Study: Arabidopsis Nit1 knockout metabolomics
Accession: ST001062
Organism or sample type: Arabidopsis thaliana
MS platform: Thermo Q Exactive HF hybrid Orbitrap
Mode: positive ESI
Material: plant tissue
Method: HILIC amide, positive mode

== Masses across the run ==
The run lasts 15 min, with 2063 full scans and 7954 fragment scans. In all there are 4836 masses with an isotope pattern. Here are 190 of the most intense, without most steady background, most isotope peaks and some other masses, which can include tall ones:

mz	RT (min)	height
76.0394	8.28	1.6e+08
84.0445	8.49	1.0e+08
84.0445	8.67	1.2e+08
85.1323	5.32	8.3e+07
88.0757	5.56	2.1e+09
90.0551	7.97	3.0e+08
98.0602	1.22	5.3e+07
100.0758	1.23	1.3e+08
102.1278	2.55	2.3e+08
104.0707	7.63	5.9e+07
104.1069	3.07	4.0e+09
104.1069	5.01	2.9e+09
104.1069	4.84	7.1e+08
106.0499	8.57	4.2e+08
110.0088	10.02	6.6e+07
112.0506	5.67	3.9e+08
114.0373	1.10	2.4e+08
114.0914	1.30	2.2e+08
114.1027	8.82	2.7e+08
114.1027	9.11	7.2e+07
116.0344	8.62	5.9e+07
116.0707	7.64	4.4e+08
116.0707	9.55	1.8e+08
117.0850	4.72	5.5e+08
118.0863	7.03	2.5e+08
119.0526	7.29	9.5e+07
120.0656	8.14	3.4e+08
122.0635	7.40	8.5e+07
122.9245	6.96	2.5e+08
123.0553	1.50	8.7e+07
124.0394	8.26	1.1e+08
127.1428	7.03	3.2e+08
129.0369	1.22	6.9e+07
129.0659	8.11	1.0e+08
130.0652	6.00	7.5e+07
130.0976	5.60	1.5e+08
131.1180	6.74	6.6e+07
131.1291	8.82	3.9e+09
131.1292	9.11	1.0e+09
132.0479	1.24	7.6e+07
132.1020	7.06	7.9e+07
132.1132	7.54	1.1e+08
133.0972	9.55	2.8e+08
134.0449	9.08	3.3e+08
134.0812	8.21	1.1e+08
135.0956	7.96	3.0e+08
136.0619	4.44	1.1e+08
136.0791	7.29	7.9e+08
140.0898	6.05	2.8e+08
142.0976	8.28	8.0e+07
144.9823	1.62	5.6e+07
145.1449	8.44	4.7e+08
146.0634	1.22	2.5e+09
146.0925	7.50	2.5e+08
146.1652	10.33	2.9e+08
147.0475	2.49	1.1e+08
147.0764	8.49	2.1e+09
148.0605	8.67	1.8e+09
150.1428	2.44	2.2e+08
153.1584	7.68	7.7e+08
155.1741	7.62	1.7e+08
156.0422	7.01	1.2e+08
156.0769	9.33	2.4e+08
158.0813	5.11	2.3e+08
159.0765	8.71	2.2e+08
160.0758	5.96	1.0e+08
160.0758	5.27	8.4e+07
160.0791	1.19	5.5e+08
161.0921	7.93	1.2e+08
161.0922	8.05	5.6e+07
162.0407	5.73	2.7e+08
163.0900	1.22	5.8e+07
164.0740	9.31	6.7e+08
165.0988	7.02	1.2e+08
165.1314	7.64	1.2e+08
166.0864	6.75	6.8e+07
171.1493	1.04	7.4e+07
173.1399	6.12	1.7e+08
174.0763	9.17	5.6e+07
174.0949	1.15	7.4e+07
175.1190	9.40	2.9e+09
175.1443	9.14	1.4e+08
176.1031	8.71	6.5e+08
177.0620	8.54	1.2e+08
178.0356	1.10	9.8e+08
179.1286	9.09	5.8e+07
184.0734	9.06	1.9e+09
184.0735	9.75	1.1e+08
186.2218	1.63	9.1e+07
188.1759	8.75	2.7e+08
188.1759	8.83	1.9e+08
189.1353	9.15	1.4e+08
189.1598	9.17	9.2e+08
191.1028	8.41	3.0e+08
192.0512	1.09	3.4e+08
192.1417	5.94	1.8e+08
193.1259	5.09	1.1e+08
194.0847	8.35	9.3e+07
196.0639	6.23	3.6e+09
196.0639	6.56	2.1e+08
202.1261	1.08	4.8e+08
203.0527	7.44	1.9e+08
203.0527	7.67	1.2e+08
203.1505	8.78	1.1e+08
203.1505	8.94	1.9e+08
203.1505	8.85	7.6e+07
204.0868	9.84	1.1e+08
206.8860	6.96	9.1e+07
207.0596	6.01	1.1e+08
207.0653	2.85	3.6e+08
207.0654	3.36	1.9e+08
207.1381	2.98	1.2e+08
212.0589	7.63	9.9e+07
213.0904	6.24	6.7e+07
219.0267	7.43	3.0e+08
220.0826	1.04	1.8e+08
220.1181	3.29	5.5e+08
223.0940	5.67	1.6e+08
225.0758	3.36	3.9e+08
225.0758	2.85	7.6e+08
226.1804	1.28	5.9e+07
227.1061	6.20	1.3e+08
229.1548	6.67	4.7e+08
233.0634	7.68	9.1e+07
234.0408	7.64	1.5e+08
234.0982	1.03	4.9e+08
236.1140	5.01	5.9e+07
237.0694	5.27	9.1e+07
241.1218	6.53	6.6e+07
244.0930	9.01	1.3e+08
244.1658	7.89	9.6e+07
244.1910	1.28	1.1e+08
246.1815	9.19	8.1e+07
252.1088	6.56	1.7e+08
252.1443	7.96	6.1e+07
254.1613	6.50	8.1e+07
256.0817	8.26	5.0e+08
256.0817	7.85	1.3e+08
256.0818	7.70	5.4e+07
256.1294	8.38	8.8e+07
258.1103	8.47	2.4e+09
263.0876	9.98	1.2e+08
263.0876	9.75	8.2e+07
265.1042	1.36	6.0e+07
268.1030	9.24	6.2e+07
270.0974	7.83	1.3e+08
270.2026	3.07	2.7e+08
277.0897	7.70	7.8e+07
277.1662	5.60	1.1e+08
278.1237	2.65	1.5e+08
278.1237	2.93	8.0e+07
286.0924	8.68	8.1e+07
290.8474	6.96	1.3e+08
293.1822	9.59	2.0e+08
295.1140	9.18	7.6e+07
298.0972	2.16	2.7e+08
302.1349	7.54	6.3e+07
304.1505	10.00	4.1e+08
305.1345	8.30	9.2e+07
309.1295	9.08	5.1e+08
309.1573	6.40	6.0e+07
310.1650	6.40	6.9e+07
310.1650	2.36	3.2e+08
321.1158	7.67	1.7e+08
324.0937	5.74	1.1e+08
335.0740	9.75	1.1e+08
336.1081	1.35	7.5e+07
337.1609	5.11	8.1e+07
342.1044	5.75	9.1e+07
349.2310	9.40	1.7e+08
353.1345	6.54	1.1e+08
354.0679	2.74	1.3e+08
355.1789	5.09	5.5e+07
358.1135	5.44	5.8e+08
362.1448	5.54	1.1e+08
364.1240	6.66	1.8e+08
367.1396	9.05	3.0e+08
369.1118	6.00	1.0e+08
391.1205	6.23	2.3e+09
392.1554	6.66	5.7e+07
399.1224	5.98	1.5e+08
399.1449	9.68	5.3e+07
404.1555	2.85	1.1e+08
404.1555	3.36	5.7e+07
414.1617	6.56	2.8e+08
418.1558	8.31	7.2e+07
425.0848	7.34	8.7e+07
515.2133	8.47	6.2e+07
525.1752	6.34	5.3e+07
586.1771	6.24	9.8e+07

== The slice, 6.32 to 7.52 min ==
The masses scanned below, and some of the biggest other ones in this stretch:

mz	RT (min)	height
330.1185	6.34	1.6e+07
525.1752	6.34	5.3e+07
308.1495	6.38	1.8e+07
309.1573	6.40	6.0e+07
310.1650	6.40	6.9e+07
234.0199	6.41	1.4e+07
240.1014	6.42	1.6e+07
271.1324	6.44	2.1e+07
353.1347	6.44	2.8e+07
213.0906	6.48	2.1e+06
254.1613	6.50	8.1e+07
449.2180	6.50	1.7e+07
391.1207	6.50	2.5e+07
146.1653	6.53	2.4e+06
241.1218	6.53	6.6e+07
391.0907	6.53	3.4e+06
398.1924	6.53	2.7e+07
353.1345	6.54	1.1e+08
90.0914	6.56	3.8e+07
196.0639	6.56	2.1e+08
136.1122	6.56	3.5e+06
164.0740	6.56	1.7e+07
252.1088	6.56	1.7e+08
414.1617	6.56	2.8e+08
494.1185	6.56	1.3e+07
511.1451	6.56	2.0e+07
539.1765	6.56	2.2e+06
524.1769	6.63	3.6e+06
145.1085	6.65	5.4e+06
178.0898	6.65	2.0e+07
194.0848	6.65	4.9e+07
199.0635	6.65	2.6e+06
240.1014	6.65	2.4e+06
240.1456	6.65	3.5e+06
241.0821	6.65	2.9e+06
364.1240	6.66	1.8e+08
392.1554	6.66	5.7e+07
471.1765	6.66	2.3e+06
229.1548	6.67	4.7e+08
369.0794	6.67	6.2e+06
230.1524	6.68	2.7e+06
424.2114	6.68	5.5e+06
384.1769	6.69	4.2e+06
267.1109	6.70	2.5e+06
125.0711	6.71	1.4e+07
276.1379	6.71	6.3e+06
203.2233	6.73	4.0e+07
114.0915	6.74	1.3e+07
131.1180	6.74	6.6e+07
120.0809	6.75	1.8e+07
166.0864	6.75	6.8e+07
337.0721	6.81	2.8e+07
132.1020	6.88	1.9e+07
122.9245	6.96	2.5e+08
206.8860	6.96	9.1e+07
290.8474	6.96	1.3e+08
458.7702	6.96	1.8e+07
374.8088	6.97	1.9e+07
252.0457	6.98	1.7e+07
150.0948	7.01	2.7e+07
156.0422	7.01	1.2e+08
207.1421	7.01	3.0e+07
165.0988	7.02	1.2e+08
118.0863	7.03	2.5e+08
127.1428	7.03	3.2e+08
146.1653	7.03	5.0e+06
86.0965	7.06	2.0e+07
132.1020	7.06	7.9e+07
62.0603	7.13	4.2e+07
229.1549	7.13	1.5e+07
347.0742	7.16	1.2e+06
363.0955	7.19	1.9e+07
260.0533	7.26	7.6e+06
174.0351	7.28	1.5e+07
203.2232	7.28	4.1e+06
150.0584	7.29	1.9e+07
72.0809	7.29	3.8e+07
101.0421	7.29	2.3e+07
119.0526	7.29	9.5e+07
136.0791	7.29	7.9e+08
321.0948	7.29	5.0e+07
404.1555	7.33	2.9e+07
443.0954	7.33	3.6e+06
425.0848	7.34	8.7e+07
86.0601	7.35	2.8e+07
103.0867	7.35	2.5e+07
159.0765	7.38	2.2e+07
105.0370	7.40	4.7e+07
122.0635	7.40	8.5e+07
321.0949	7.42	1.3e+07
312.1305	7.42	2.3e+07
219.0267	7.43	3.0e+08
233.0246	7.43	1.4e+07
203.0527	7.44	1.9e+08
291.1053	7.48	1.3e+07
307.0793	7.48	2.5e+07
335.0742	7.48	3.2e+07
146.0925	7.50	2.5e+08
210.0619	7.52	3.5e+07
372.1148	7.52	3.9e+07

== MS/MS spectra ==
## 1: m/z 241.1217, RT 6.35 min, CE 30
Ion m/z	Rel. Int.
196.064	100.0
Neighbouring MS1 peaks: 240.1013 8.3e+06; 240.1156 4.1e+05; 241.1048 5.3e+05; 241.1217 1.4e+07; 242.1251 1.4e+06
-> The ion is C8H21N2O4S+. A better scan would help confirm this. Estimated probability 0.92.
Fragment ions:
  196.064 C6H14NO4S+

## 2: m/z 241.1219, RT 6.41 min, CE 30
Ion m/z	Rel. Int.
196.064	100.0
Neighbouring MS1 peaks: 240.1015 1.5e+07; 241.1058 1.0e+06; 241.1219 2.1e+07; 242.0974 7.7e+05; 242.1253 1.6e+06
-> The ion is C8H21N2O4S+. A better scan would help confirm this. Estimated probability 0.92.
Fragment ions:
  196.064 C6H14NO4S+

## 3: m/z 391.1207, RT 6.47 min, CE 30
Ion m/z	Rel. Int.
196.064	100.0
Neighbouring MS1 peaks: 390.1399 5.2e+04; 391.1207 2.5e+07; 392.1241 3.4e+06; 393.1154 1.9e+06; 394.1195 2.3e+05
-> Likely MES, O=S(=O)(O)CCN1CCOCC1 (C6H13NO4S, [2M+H]+). Another ion of the same compound would help confirm this. Estimated probability 0.88.
Fragment ions:
  196.064 C6H14NO4S+

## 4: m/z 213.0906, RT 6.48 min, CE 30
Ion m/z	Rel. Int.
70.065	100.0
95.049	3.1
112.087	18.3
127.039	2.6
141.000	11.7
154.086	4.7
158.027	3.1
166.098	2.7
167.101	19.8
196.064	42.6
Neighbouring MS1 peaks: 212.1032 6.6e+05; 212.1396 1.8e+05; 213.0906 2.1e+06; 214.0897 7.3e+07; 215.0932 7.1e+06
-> Best ion formula, uncertain: C6H17N2O4S+. A better scan would help confirm this. Estimated probability 0.83.
Fragment ions:
  70.065 C4H8N+
  196.064 C6H14NO4S+
Candidates, with the chance of each:
  26% MES, O=S(=O)(O)CCN1CCOCC1 as [M+NH4]+
  3% NCCC(O)CNCCS(=O)(=O)O as [M+H]+ (in silico)
  3% NCCCNCC(O)CS(=O)(=O)O as [M+H]+ (in silico)
  68% none of these

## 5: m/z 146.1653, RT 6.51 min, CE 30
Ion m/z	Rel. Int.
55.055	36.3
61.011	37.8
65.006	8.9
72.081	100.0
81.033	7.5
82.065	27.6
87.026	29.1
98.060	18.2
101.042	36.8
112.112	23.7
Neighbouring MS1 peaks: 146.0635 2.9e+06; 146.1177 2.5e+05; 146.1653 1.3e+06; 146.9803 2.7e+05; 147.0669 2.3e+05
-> [M+H]+ of C7H19N3; probably spermidine, NCCCCNCCCN or a near isomer. The spectrum may be mixed.

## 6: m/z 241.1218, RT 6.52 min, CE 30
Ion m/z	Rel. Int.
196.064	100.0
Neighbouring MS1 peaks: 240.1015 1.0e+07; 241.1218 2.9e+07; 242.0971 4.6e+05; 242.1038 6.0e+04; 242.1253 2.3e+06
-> The ion is C8H21N2O4S+. A better scan would help confirm this. Estimated probability 0.92.
Fragment ions:
  196.064 C6H14NO4S+

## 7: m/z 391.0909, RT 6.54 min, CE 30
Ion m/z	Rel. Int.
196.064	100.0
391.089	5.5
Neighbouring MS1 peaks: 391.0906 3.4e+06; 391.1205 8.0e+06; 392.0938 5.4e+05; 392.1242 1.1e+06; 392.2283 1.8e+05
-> Ion C16H20KN2O7+, likely [M+K]+ of C16H20N2O7; structure open. Another ion of the same compound would help confirm this. Estimated probability 0.89. The spectrum may be mixed.
Fragment ions:
  196.064 C12H8N2O+•
  391.089 precursor

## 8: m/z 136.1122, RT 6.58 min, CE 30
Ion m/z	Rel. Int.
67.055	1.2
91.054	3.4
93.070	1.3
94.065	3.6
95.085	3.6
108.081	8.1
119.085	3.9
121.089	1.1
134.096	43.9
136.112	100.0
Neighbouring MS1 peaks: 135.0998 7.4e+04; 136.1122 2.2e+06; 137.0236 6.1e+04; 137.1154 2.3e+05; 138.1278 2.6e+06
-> The ion is C9H14N+.

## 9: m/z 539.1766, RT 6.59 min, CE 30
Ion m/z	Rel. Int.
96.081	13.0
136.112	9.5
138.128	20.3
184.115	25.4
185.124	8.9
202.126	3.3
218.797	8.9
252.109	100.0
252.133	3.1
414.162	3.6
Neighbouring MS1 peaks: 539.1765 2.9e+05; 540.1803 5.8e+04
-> Best ion formula, uncertain: C18H39N2O10S3+. Estimated probability 0.58.
Fragment ions:
  96.081 C6H10N+
  136.112 C9H14N+
  138.128 C9H16N+
  184.115 C10H18NS+
  252.109 C10H22NO2S2+
Candidates for C18H35NO10S3 [M+NH4]+, with the chance of each:
  43% Glucocamelinin, C[S+]([O-])CCCCCCCCCCC(=NOS(=O)(=O)O)SC1OC(CO)C(O)C(O)C1O
  57% none of these

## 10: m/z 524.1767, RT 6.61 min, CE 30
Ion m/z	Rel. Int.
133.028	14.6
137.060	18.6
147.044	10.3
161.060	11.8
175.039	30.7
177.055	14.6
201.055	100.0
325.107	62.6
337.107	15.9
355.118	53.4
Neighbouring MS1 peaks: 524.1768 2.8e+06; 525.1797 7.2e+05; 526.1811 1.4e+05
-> [M+NH4]+ of C24H26O12; best candidate, uncertain: Feruloylmalate(4-O-8)Coniferyl alcohol-2, COc1cc(C(O)C(CO)Oc2ccc(C=CC(=O)OC(CC(=O)O)C(=O)O)cc2OC)ccc1O. Estimated probability 0.61.
Fragment ions:
  133.028 C8H5O2+
  137.060 C8H9O2+
  147.044 C9H7O2+
  161.060 C10H9O2+
  175.039 C10H7O3+
  177.055 C10H9O3+
  201.055 C12H9O3+
  325.107 C19H17O5+
  355.118 C20H19O6+
Candidates for C24H26O12 [M+NH4]+, with the chance of each:
  61% Feruloylmalate(4-O-8)Coniferyl alcohol-2, COc1cc(C(O)C(CO)Oc2ccc(C=CC(=O)OC(CC(=O)O)C(=O)O)cc2OC)ccc1O
  39% none of these

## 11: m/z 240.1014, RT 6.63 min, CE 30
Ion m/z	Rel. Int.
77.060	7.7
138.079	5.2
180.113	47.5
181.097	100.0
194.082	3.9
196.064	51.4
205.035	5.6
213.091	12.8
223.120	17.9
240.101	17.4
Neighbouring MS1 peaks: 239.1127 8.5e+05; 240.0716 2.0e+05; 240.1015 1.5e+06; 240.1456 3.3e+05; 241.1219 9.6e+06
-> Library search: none. Formula: undetermined. Precursor loses HCN to 213.091. By mass alone: 77.060 C3H9O2+.

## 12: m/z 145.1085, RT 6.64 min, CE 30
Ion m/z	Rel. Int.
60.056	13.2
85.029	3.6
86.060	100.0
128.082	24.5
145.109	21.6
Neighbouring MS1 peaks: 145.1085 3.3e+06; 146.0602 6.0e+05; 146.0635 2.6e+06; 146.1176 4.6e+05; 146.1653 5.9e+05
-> Likely 4-guanidinobutanamide, NC(=O)CCCN=C(N)N (C5H12N4O, [M+H]+). Estimated probability 0.82.
Fragment ions:
  86.060 C4H8NO+ (*CCCC(N)=O)
  128.082 C5H10N3O+
  145.109 precursor
Candidates for C5H12N4O [M+H]+, with the chance of each:
  82% 4-guanidinobutanamide, NC(=O)CCCN=C(N)N
  18% none of these

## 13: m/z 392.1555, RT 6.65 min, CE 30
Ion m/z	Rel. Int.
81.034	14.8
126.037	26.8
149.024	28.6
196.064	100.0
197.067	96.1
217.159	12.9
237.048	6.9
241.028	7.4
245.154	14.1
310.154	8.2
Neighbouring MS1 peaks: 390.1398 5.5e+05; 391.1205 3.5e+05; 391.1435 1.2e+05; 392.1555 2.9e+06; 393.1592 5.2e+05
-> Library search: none. Formula: undetermined. By mass alone: 81.034 C5H5O+.

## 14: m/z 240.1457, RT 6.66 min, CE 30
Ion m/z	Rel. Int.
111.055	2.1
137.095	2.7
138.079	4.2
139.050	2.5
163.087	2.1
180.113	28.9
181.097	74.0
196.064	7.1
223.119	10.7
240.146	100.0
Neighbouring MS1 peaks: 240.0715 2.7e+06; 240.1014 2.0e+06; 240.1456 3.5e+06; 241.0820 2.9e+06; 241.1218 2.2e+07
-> Ion C10H18N5O2+, likely [M+H]+ of C10H17N5O2; structure open. Estimated probability 0.86. The spectrum may be mixed.
Fragment ions:
  180.113 C9H14N3O+
  181.097 C9H13N2O2+
  223.119 C10H15N4O2+
  240.146 precursor

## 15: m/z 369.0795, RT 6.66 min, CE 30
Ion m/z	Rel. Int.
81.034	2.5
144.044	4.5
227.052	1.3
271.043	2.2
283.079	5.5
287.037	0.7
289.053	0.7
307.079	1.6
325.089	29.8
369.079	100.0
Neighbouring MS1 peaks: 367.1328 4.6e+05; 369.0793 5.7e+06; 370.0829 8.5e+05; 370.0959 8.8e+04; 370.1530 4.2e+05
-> Ion C14H18NaO10+, likely [M+Na]+ of C14H18O10; structure open. Estimated probability 0.83. Likely class: Organooxygen compounds.
Fragment ions:
  81.034 C5H5O+
  271.043 C9H12NaO8+
  283.079 C11H16NaO7+
  307.079 C13H16NaO7+
  325.089 C13H18NaO8+
  369.079 precursor
Candidates for C14H18O10 [M+Na]+, with the chance of each:
  17% O=C(O)CC(=O)OCC1OC(OCc2ccco2)C(O)C(O)C1O (in silico)
  83% none of these

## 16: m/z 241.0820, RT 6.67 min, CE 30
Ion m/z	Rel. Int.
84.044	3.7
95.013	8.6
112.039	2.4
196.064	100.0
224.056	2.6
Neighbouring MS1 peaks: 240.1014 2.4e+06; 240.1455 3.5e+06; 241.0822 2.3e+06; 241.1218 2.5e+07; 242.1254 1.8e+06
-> Ion C10H13N2O5+, likely [M+H]+ of C10H12N2O5; structure open. Some main peaks are unassigned, so the spectrum may be mixed. The spectrum may be mixed.

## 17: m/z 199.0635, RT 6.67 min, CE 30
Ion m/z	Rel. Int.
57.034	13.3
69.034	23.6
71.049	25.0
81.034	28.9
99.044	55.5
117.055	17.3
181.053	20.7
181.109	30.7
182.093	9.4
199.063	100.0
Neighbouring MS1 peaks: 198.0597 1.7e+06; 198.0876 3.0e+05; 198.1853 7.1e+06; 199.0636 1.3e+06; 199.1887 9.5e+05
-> Best ion formula, uncertain: C6H15O5S+. Estimated probability 0.67.
Fragment ions:
  57.034 C3H5O+
  69.034 C4H5O+
  71.049 C4H7O+
  81.034 C5H5O+
  99.044 C5H7O2+
  117.055 C5H9O3+
  181.053 C6H13O4S+
  199.063 precursor
Candidates for C6H14O5S [M+H]+, with the chance of each:
  19% 5-methylsulfanyloxypentane-1,2,3,4-tetrol, CSOCC(O)C(O)C(O)CO
  11% CS(=O)CC(O)C(O)C(O)CO (in silico)
  70% none of these

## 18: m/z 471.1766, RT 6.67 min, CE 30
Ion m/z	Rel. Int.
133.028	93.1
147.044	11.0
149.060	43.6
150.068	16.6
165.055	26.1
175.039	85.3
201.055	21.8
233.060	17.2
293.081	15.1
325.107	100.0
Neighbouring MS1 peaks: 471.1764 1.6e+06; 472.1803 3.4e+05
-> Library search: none. Candidate ion formulas, none certain: C24H27N2O8+, score 0.81. Top candidate: [M+H]+ of C24H26N2O8. Assuming C24H27N2O8+: fragments: 325.107 C19H17O5+, 293.081 C18H13O4+, 233.060 C16H9O2+, 201.055 C12H9O3+, 175.039 C10H7O3+, 165.055 C9H9O3+, 149.060 C9H9O2+, 147.044 C9H7O2+, 133.028 C8H5O2+.

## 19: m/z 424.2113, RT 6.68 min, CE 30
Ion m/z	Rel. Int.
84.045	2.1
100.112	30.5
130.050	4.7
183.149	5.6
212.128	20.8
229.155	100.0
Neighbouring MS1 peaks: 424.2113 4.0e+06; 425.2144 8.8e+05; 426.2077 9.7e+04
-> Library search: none. Candidate ion formulas, none certain: C17H34N3O7S+, score 0.24. By mass alone: 100.112 C6H14N+.

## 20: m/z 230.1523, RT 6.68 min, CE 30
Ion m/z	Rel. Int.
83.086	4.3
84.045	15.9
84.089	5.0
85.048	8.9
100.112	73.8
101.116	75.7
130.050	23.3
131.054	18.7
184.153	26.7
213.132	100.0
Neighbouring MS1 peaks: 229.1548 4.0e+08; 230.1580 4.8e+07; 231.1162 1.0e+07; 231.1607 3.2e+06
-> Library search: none. Formula: undetermined. By mass alone: 100.112 C6H14N+, 84.045 C4H6NO+. The spectrum may be mixed.

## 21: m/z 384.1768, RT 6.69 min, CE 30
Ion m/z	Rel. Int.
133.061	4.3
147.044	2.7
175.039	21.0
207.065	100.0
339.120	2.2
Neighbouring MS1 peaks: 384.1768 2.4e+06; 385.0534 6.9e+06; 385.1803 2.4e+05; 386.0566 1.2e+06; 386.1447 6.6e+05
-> Best ion formula, uncertain: C17H26N3O7+. Estimated probability 0.83.
Fragment ions:
  133.061 C4H9N2O3+
  175.039 C10H7O3+
  207.065 C11H11O4+

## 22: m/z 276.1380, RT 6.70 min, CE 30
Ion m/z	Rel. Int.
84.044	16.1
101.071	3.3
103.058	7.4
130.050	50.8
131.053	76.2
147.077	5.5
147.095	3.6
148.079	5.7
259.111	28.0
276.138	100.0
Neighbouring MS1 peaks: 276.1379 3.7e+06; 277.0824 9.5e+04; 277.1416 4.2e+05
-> Best ion formula, uncertain: C11H22N3O3S+. Estimated probability 0.68.
Fragment ions:
  84.044 C4H6NO+
  101.071 C4H9N2O+
  103.058 C5H11S+
  130.050 C5H8NO3+
  131.053 C6H11OS+
  147.077 C5H11N2O3+
  147.095 C6H15N2S+
  148.079 C6H14NOS+
  259.111 C11H19N2O3S+
  276.138 precursor

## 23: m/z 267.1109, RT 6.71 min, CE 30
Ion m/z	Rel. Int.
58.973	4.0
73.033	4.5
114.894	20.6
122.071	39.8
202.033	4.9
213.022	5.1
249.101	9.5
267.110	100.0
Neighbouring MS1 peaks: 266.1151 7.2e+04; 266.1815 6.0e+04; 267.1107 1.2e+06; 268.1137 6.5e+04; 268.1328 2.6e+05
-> The ion is C11H20KN2O3+. Another ion of the same compound would help confirm this.

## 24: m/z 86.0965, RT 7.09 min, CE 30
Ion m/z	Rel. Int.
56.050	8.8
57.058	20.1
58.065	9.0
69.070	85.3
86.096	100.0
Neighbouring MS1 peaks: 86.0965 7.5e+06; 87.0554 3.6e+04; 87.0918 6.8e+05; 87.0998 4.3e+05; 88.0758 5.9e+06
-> Ion C5H12N+, likely [M+H]+ of C5H11N; structure open. Estimated probability 0.82.
Fragment ions:
  56.050 C3H6N+
  58.065 C3H8N+
  69.070 C5H9+
  86.096 precursor

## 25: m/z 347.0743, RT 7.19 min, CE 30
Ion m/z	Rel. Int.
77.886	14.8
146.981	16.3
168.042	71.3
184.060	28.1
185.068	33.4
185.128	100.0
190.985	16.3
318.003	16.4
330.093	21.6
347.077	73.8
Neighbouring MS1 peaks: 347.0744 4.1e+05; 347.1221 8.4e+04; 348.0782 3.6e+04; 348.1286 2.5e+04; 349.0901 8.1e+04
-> The ion is C12H20KO9+. Another ion of the same compound would help confirm this.

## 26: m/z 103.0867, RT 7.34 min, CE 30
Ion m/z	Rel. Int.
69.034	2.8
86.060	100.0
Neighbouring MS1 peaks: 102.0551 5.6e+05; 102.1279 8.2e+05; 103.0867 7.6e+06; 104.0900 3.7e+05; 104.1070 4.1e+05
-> Likely Gabamide, NCCCC(N)=O (C4H10N2O, [M+H]+). Estimated probability 0.79. Likely class: Carboxylic acids and derivatives.
Fragment ions:
  86.060 C4H8NO+
Candidates for C4H10N2O [M+H]+, with the chance of each:
  79% Gabamide, NCCCC(N)=O
  21% none of these

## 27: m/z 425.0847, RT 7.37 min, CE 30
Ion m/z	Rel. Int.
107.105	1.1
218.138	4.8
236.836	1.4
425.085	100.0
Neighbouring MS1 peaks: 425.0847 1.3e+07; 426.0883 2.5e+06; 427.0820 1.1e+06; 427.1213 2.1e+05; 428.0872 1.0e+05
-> The ion is C17H22KO10+. Another ion of the same compound would help confirm this.

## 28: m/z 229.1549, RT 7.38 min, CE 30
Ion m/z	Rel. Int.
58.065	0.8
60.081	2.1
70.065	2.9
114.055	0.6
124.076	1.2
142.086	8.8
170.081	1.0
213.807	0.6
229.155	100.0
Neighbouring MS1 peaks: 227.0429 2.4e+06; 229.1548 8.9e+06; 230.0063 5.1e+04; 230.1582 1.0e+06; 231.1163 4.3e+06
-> Likely Tmap, CC(C(=O)N1CCCC1C(=O)[O-])[N+](C)(C)C (C11H21N2O3, [M]+). Estimated probability 0.71. Likely class: Carboxylic acids and derivatives.
Fragment ions:
  58.065 C3H8N+
  60.081 C3H10N+ protonated trimethylamine
  70.065 C4H8N+ pyrrolinium (proline/pyrrolidine immonium)
  114.055 C5H8NO2+
  124.076 C7H10NO+
  142.086 C7H12NO2+
  170.081 C8H12NO3+
  229.155 precursor
Candidates for C11H20N2O3 [M]+, with the chance of each:
  71% Tmap, CC(C(=O)N1CCCC1C(=O)[O-])[N+](C)(C)C
  29% none of these

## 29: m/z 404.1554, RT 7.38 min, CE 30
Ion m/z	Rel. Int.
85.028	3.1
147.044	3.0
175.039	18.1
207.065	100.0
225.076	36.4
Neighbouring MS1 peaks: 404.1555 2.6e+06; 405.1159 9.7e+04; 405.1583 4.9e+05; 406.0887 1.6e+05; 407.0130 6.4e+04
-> Tentatively Sinapic acid O-glucoside, COc1cc(C=CC(=O)O)cc(OC)c1OC1OC(CO)C(O)C(O)C1O or a related isomer (C17H22O10, [M+NH4]+). Estimated probability 0.52.
Fragment ions:
  175.039 C10H7O3+
  207.065 C11H11O4+
  225.076 C11H13O5+
Candidates for C17H22O10 [M+NH4]+, with the chance of each:
  26% Sinapic acid O-glucoside, COc1cc(C=CC(=O)O)cc(OC)c1OC1OC(CO)C(O)C(O)C1O
  26% Sinapoylhexoside, COc1cc(C=CC(=O)OC2OC(CO)C(O)C(O)C2O)cc(OC)c1O
  48% none of these

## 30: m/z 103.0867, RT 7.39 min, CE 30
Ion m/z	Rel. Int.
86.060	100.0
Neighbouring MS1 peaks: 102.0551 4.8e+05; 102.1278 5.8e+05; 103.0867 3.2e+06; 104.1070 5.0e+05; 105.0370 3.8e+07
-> Likely Gabamide, NCCCC(N)=O (C4H10N2O, [M+H]+). Estimated probability 0.79. Likely class: Carboxylic acids and derivatives.
Fragment ions:
  86.060 C4H8NO+
Candidates for C4H10N2O [M+H]+, with the chance of each:
  79% Gabamide, NCCCC(N)=O
  21% none of these

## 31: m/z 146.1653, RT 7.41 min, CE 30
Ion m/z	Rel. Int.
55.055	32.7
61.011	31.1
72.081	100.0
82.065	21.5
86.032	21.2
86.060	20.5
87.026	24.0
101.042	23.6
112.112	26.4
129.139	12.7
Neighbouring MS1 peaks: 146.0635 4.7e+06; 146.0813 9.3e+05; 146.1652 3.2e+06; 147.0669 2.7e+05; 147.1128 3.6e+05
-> The ion is C7H20N3+. A better scan would help confirm this. The spectrum may be mixed.

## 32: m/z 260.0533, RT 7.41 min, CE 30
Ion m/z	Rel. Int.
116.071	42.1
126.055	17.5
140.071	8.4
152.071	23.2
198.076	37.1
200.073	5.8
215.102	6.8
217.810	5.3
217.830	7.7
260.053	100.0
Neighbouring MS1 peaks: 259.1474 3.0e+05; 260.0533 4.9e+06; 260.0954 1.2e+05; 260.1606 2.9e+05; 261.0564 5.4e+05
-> Best ion formula, uncertain: C6H15NO8P+. A better scan would help confirm this.

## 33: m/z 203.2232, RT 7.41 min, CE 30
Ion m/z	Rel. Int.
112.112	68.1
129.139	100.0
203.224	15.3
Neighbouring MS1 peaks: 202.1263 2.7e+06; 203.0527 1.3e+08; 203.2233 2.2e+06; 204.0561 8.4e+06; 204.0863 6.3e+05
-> Likely Spermine, NCCCNCCCCNCCCN (C10H26N4, [M+H]+). Estimated probability 0.80. Likely class: Organonitrogen compounds. The spectrum may be mixed.
Fragment ions:
  129.139 C7H17N2+ (*CCCCNCCCN)
  203.224 precursor
Candidates for C10H26N4 [M+H]+, with the chance of each:
  80% Spermine, NCCCNCCCCNCCCN
  20% none of these

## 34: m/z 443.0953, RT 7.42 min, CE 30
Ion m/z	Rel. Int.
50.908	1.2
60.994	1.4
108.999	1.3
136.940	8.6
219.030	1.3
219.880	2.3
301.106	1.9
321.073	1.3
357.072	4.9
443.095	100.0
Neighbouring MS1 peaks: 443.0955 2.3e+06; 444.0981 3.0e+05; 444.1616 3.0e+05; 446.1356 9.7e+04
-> The ion is C17H24KO11+. Another ion of the same compound would help confirm this.

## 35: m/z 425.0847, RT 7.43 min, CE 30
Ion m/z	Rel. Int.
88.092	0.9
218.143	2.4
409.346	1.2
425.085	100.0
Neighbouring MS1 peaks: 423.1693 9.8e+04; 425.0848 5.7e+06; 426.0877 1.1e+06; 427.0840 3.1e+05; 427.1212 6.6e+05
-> Appears at about the same time as scan 29, and together they fit one molecule, C17H22O10, as [M+NH4]+ there and [M+K]+ here. That would make the ion C17H22KO10+.

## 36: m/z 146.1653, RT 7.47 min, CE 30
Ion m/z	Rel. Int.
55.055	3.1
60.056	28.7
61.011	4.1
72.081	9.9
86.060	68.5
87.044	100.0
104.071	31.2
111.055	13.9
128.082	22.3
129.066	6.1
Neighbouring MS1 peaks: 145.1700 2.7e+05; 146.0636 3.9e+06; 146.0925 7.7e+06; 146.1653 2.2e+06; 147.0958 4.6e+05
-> The ion is C7H20N3+. Some main peaks are unassigned, so the spectrum may be mixed. The spectrum may be mixed.

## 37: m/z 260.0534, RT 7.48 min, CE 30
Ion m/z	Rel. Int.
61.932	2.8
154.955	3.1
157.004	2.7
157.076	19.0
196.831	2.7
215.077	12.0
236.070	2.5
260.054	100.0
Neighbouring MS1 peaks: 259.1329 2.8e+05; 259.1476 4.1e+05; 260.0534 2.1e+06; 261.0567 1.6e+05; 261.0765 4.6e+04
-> Best ion formula, uncertain: C6H15NO8P+. A better scan would help confirm this.

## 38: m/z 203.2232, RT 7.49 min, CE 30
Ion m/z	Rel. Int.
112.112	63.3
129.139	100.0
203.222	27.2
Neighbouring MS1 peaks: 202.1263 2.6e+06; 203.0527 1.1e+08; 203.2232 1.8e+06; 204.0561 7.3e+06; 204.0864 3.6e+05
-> Likely Spermine, NCCCNCCCCNCCCN (C10H26N4, [M+H]+). Estimated probability 0.80. The spectrum may be mixed.
Fragment ions:
  129.139 C7H17N2+ (*CCCCNCCCN)
  203.222 precursor
Candidates for C10H26N4 [M+H]+, with the chance of each:
  80% Spermine, NCCCNCCCCNCCCN
  20% none of these

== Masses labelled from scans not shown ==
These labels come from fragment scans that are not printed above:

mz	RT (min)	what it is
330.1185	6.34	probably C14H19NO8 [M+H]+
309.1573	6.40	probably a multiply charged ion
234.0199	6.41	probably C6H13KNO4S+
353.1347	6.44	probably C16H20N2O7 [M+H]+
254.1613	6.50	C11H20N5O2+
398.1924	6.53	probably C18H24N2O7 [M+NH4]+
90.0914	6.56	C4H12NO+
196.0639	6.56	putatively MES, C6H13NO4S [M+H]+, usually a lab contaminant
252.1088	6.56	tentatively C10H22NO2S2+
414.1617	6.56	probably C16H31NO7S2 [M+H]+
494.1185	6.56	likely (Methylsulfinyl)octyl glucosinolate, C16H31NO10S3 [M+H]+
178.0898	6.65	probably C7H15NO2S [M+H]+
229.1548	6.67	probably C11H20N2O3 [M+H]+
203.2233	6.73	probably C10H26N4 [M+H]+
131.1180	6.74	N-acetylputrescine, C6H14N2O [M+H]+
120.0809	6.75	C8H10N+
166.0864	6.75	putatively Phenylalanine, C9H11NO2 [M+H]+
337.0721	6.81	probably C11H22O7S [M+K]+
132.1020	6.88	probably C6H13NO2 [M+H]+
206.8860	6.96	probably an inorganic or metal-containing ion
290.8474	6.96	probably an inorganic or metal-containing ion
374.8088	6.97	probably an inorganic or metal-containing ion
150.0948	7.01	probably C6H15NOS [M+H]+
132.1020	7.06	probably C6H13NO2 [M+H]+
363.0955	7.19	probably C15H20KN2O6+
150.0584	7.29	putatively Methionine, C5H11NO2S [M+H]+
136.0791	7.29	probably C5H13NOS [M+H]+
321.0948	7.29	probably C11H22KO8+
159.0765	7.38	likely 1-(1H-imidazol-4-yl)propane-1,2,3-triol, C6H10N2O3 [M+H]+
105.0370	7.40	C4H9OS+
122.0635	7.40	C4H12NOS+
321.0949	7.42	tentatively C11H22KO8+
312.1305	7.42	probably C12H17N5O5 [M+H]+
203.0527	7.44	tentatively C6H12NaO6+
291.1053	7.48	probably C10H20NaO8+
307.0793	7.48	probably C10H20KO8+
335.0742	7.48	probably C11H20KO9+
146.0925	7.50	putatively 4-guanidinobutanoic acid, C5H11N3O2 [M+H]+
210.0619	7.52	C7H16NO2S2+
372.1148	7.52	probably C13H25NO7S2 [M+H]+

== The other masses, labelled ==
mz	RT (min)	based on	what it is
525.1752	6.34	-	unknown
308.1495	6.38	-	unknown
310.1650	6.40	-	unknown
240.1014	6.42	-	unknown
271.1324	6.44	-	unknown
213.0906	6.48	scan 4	tentatively C6H17N2O4S+
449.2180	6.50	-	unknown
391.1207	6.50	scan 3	likely MES, C6H13NO4S [2M+H]+, usually a lab contaminant
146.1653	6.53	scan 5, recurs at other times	likely spermidine or an isomer, C7H19N3 [M+H]+ (the spectrum may be mixed) (perhaps background, or a peak's tail)
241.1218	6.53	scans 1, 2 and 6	probably C8H21N2O4S+
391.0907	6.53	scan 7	probably C16H20N2O7 [M+K]+ (the spectrum may be mixed)
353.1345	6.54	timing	probably [M+H]+ of the molecule that gives 391.0907 (C16H20N2O7)
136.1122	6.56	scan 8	probably C9H14N+
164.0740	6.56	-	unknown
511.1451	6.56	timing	probably [M+NH4]+ of the molecule that gives 494.1185 (likely (Methylsulfinyl)octyl glucosinolate)
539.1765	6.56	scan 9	tentatively C18H39N2O10S3+
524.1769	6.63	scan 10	tentatively Feruloylmalate(4-O-8)Coniferyl alcohol-2, C24H26O12 [M+NH4]+
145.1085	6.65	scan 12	likely 4-guanidinobutanamide, C5H12N4O [M+H]+
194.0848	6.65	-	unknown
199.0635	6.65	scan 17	tentatively C6H15O5S+
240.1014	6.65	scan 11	unknown
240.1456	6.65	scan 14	probably C10H17N5O2 [M+H]+ (the spectrum may be mixed)
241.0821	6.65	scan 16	probably C10H12N2O5 [M+H]+ (the spectrum may be mixed)
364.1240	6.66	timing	probably [M+NH4]+ of the molecule that gives 369.0794 (C14H18O10)
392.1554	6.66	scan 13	unknown
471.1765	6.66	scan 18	unknown
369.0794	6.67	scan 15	probably C14H18O10 [M+Na]+
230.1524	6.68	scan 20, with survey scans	probably an isotope peak of 229.1548
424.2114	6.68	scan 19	unknown
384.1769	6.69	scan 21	tentatively C17H26N3O7+
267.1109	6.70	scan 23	probably C11H20KN2O3+
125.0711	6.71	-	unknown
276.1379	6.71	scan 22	tentatively C11H22N3O3S+
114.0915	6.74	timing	probably [M+H-NH3]+ of the molecule that gives 131.1180 (N-acetylputrescine)
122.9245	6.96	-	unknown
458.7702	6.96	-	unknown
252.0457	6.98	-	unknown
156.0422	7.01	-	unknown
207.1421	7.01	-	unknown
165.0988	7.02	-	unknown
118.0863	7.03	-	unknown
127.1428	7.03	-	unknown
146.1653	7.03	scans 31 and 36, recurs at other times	probably C7H20N3+ (the spectrum may be mixed) (perhaps background, or a peak's tail)
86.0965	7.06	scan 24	probably C5H11N [M+H]+
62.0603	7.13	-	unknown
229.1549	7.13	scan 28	likely Tmap, C11H21N2O3 [M]+
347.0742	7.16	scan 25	probably C12H20KO9+
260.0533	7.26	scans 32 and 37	tentatively C6H15NO8P+
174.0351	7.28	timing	probably [M+K]+ of the molecule that gives 136.0791 (C5H13NOS)
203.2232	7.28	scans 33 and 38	likely Spermine, C10H26N4 [M+H]+ (the spectrum may be mixed)
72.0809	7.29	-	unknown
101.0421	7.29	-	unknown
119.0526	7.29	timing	probably [M+H-NH3]+ of the molecule that gives 136.0791 (C5H13NOS)
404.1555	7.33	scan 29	tentatively Sinapic acid O-glucoside or an isomer, C17H22O10 [M+NH4]+
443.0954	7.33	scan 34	probably C17H24KO11+
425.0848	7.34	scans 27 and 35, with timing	probably [M+K]+ of the molecule that gives 404.1555 (tentatively Sinapic acid O-glucoside or an isomer)
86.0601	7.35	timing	probably [M+H-NH3]+ of the molecule that gives 103.0867 (likely Gabamide)
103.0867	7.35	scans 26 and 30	likely Gabamide, C4H10N2O [M+H]+
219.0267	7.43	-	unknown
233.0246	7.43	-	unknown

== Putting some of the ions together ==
- At 6.53 min, 2 masses probably come from one molecule, C16H20N2O7: 391.0907 [M+K]+ and 353.1345 [M+H]+.
- At 6.56 min, 2 masses probably come from one molecule, likely (Methylsulfinyl)octyl glucosinolate (C16H31NO10S3): 494.1185 [M+H]+ and 511.1451 [M+NH4]+.
- At 6.67 min, 2 masses probably come from one molecule, C14H18O10: 369.0794 [M+Na]+ and 364.1240 [M+NH4]+.
- At 6.74 min, 2 masses probably come from one molecule, N-acetylputrescine (C6H14N2O): 131.1180 [M+H]+ and 114.0915 [M+H-NH3]+.
- At 7.29 min, 3 masses probably come from one molecule, C5H13NOS: 136.0791 [M+H]+, 174.0351 [M+K]+ and 119.0526 [M+H-NH3]+.
- At 7.33 min, 2 masses probably come from one molecule, tentatively Sinapic acid O-glucoside or an isomer (C17H22O10): 404.1555 [M+NH4]+ and 425.0848 [M+K]+.
- At 7.35 min, 2 masses probably come from one molecule, likely Gabamide (C4H10N2O): 103.0867 [M+H]+ and 86.0601 [M+H-NH3]+.